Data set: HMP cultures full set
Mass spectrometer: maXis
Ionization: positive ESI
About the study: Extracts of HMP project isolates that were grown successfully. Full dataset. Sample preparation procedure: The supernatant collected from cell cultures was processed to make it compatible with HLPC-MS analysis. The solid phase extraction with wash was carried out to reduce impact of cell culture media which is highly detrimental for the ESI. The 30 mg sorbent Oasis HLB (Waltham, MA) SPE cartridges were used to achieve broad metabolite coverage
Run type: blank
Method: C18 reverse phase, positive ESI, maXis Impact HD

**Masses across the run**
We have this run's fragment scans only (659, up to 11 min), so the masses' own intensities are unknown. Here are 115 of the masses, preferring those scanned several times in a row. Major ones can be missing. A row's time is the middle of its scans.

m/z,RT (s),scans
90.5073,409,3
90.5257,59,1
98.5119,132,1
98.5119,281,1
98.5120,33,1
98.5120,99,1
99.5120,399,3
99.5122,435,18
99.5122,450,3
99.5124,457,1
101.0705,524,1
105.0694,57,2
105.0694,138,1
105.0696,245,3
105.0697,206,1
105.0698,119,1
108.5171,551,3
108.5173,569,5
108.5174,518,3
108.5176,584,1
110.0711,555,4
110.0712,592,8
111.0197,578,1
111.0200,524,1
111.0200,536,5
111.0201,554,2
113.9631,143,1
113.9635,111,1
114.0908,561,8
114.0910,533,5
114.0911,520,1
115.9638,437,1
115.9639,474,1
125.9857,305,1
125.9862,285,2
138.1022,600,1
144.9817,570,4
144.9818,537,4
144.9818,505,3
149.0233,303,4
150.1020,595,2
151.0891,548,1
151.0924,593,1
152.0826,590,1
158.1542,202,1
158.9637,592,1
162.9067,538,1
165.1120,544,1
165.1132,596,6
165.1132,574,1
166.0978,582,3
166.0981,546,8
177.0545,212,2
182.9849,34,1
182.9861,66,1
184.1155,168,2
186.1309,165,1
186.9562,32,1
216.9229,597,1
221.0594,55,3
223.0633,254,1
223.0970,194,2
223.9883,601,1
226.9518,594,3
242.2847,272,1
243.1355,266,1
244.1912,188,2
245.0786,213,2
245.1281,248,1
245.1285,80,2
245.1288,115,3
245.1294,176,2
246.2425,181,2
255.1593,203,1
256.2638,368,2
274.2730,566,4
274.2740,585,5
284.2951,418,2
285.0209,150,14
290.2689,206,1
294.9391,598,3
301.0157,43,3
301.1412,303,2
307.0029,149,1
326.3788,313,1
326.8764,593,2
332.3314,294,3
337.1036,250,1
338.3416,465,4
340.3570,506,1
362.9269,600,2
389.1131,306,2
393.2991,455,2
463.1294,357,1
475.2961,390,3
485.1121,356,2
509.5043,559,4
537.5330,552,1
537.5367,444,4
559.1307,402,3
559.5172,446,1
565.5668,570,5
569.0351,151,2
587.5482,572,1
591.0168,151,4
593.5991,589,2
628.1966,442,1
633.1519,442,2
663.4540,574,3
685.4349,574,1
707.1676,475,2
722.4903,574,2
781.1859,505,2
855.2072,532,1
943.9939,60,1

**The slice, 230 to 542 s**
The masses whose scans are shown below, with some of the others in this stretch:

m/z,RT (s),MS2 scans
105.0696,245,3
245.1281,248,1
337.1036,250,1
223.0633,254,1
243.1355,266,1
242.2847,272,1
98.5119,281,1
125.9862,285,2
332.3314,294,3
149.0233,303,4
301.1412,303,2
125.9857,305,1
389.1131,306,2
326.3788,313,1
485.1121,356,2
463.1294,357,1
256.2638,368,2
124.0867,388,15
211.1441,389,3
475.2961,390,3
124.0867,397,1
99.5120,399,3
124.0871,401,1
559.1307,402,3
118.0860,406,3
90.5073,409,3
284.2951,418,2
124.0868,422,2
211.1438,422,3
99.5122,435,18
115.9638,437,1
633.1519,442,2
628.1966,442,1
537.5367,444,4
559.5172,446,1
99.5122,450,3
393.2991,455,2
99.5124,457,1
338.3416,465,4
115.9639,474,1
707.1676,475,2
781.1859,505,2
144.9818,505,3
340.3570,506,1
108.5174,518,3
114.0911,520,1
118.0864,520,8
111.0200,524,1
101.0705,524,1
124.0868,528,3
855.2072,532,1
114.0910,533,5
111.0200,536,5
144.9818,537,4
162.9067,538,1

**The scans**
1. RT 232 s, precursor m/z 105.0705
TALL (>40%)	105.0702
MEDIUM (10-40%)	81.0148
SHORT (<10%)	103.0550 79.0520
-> Ion formula C8H9+; adduct and structure open. A better scan would help confirm this.

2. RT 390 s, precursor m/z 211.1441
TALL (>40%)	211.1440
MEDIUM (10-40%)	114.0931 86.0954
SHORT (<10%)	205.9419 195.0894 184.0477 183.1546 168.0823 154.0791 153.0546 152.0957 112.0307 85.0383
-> Ion C11H19N2O2+, likely [M+H]+ of C11H18N2O2; structure open.

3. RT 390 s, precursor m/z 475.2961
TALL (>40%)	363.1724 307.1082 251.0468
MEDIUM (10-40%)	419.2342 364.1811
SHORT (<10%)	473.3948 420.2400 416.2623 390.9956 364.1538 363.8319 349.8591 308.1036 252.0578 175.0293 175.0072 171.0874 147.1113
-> Tentatively bis(2,4-ditert-butylphenyl) hydrogen phosphate, CC(C)(C)c1ccc(OP(=O)(O)Oc2ccc(C(C)(C)C)cc2C(C)(C)C)c(C(C)(C)C)c1 (C28H43O4P, [M+H]+). Class: Organic phosphoric acids and derivatives.
Peaks: 419.2342: C24H36O4P+ (C4H8 lost); 364.1811: C20H29O4P+•; 363.1724: C20H28O4P+; 307.1082: C16H20O4P+
Candidates for C28H43O4P [M+H]+, with the chance of each: 0.67 bis(2,4-ditert-butylphenyl) hydrogen phosphate, CC(C)(C)c1ccc(OP(=O)(O)Oc2ccc(C(C)(C)C)cc2C(C)(C)C)c(C(C)(C)C)c1; 0.33 none of these

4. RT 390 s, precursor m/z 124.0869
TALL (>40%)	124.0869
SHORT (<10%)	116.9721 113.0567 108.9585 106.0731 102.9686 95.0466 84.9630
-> Ion formula C6H10N3+; adduct and structure open. A better scan would help confirm this.

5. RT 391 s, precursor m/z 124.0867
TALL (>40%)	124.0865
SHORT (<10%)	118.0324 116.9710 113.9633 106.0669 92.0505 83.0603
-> Ion formula C6H10N3+; adduct and structure open. A better scan would help confirm this.

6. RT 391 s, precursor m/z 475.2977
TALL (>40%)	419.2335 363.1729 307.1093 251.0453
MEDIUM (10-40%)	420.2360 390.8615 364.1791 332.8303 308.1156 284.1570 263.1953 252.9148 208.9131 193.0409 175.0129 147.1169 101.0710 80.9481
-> Best ion formula, uncertain: C28H44O4P+.
Peaks: 419.2335: C24H36O4P+ (C4H8 lost); 363.1729: C20H28O4P+; 307.1093: C16H20O4P+; 251.0453: C12H12O4P+; 147.1169: C11H15+

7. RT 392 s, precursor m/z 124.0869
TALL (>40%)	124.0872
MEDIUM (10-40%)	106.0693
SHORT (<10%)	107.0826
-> Ion formula C6H10N3+; adduct and structure open. A better scan would help confirm this.

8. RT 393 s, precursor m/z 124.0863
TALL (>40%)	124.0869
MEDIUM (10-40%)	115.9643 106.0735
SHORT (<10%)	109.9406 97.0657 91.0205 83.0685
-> Ion formula C6H10N3+; adduct and structure open. A better scan would help confirm this.

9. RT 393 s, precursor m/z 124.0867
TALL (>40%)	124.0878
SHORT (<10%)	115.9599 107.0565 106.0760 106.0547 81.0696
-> Ion C6H10N3+, likely [M+H]+ of C6H9N3; structure open.

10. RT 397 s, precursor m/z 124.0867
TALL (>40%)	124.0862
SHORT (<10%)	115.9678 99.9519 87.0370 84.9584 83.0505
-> Best ion formula, uncertain: C6H10N3+.

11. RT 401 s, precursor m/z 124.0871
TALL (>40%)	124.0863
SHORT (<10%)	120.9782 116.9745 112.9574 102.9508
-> Best ion formula, uncertain: C6H10N3+. A better scan would help confirm this.

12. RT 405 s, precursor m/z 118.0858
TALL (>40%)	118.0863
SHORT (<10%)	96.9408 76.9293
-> Best ion formula, uncertain: C5H12NO2+. A better scan would help confirm this.

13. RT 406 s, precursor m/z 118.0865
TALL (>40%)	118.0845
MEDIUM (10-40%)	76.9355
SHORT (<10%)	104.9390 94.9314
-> Best ion formula, uncertain: C5H12NO2+.

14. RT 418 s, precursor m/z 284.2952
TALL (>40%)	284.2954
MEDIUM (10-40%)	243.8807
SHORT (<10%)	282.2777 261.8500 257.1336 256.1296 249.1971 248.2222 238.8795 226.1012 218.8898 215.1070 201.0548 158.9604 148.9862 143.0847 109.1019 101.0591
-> Best ion formula, uncertain: C18H38NO+.

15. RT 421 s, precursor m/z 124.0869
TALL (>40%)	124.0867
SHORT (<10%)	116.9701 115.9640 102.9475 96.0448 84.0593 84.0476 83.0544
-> Ion formula C6H10N3+; adduct and structure open. A better scan would help confirm this.

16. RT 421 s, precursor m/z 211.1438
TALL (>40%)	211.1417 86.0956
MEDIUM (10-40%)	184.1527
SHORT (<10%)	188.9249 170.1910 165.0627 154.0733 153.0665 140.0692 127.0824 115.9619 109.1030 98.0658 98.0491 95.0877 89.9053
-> Best ion formula, uncertain: C11H19N2O2+.

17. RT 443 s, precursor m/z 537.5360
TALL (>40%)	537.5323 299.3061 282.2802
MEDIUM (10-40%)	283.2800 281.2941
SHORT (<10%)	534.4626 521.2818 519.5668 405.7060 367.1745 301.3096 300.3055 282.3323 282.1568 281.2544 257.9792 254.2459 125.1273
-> [M+H]+ of C34H68N2O2; a weak lead is N-[2-(hexadecanoylamino)ethyl]hexadecanamide, CCCCCCCCCCCCCCCC(=O)NCCNC(=O)CCCCCCCCCCCCCCC or something close to it. Class: Fatty Acyls. A better scan would help confirm this.
Peaks: 537.5323: C34H69N2O2+ (precursor); 299.3061: C18H39N2O+; 282.2802: C18H36NO+; 281.2941: C18H37N2+

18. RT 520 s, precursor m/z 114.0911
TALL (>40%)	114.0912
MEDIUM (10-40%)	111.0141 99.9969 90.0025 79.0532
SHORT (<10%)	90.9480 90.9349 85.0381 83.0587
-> Ion formula C6H12NO+; adduct and structure open.

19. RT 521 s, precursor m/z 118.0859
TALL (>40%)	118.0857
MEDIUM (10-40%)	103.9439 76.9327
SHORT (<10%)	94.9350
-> Best ion formula, uncertain: C5H12NO2+.

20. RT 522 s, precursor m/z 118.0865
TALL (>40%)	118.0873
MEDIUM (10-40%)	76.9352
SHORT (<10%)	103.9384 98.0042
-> Best ion formula, uncertain: C5H12NO2+.

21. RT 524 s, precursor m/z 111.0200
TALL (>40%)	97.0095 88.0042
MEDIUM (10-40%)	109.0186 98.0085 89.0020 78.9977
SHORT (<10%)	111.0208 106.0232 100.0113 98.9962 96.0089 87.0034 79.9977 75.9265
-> Best ion formula, uncertain: C2H8O3P+. A better scan would help confirm this. Much of the strong signal is not assigned to this ion.

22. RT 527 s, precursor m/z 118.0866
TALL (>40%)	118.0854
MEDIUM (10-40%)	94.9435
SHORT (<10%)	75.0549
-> Ion formula C5H12NO2+; adduct and structure open.

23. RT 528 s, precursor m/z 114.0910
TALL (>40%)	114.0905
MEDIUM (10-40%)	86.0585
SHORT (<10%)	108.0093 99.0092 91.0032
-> Ion C6H12NO+, likely [M+H]+ of C6H11NO; structure open.

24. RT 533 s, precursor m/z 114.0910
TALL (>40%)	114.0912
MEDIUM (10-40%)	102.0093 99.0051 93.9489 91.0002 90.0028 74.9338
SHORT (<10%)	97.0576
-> Best ion formula, uncertain: C6H12NO+.

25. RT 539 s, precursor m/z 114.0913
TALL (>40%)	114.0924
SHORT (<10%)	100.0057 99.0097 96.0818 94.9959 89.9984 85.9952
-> Best ion formula, uncertain: C6H12NO+.

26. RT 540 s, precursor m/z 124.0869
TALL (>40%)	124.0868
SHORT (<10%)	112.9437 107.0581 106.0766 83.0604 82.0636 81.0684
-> Ion formula C6H10N3+; adduct and structure open.

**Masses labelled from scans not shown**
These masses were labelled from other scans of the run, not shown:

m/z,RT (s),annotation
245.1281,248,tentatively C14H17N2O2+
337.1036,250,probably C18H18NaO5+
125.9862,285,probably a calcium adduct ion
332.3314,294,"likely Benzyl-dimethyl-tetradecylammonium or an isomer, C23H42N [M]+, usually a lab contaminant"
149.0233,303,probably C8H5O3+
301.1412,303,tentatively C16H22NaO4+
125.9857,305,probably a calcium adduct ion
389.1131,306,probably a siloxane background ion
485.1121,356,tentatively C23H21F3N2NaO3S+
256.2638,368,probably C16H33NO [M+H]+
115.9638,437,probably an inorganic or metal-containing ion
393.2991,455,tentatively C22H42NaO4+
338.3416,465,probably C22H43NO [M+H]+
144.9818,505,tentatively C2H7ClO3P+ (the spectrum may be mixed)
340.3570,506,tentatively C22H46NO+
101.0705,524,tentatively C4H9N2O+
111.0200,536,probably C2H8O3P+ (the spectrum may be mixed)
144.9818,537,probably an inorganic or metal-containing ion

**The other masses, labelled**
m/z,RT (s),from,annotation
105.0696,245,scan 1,probably C8H9+
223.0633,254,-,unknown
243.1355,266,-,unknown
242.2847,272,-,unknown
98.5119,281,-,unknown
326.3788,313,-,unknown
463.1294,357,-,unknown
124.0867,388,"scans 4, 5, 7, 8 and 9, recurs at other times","probably C6H9N3 [M+H]+ (perhaps background, or a peak's tail)"
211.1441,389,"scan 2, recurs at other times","probably C11H18N2O2 [M+H]+ (perhaps background, or a peak's tail)"
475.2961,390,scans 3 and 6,"tentatively bis(2,4-ditert-butylphenyl) hydrogen phosphate, C28H43O4P [M+H]+, usually a lab contaminant"
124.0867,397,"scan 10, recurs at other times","tentatively C6H10N3+ (perhaps background, or a peak's tail)"
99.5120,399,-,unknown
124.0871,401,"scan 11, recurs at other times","tentatively C6H10N3+ (perhaps background, or a peak's tail)"
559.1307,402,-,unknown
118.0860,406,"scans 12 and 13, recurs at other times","tentatively C5H12NO2+ (perhaps background, or a peak's tail)"
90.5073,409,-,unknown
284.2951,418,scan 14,tentatively C18H38NO+
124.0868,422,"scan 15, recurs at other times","probably C6H10N3+ (perhaps background, or a peak's tail)"
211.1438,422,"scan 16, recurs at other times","tentatively C11H19N2O2+ (perhaps background, or a peak's tail)"
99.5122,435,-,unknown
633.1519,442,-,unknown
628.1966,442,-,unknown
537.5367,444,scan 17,"tentatively N-[2-(hexadecanoylamino)ethyl]hexadecanamide or an isomer, C34H68N2O2 [M+H]+, usually a lab contaminant"
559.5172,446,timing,"probably [M+Na]+ of the molecule that gives 537.5367 (tentatively N-[2-(hexadecanoylamino)ethyl]hexadecanamide or an isomer), usually a lab contaminant"
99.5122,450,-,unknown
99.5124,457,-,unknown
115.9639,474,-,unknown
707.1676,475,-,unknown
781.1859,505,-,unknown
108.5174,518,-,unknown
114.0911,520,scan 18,probably C6H12NO+
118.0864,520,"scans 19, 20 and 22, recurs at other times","tentatively C5H12NO2+ (perhaps background, or a peak's tail)"
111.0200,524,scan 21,tentatively C2H8O3P+ (the spectrum may be mixed)
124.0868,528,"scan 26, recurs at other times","probably C6H10N3+ (perhaps background, or a peak's tail)"
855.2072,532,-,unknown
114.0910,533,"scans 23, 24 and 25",probably C6H11NO [M+H]+
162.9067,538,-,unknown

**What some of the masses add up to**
- At 444 s, 2 masses probably come from one molecule, tentatively N-[2-(hexadecanoylamino)ethyl]hexadecanamide or an isomer (C34H68N2O2), usually a lab contaminant: 537.5367 [M+H]+ and 559.5172 [M+Na]+.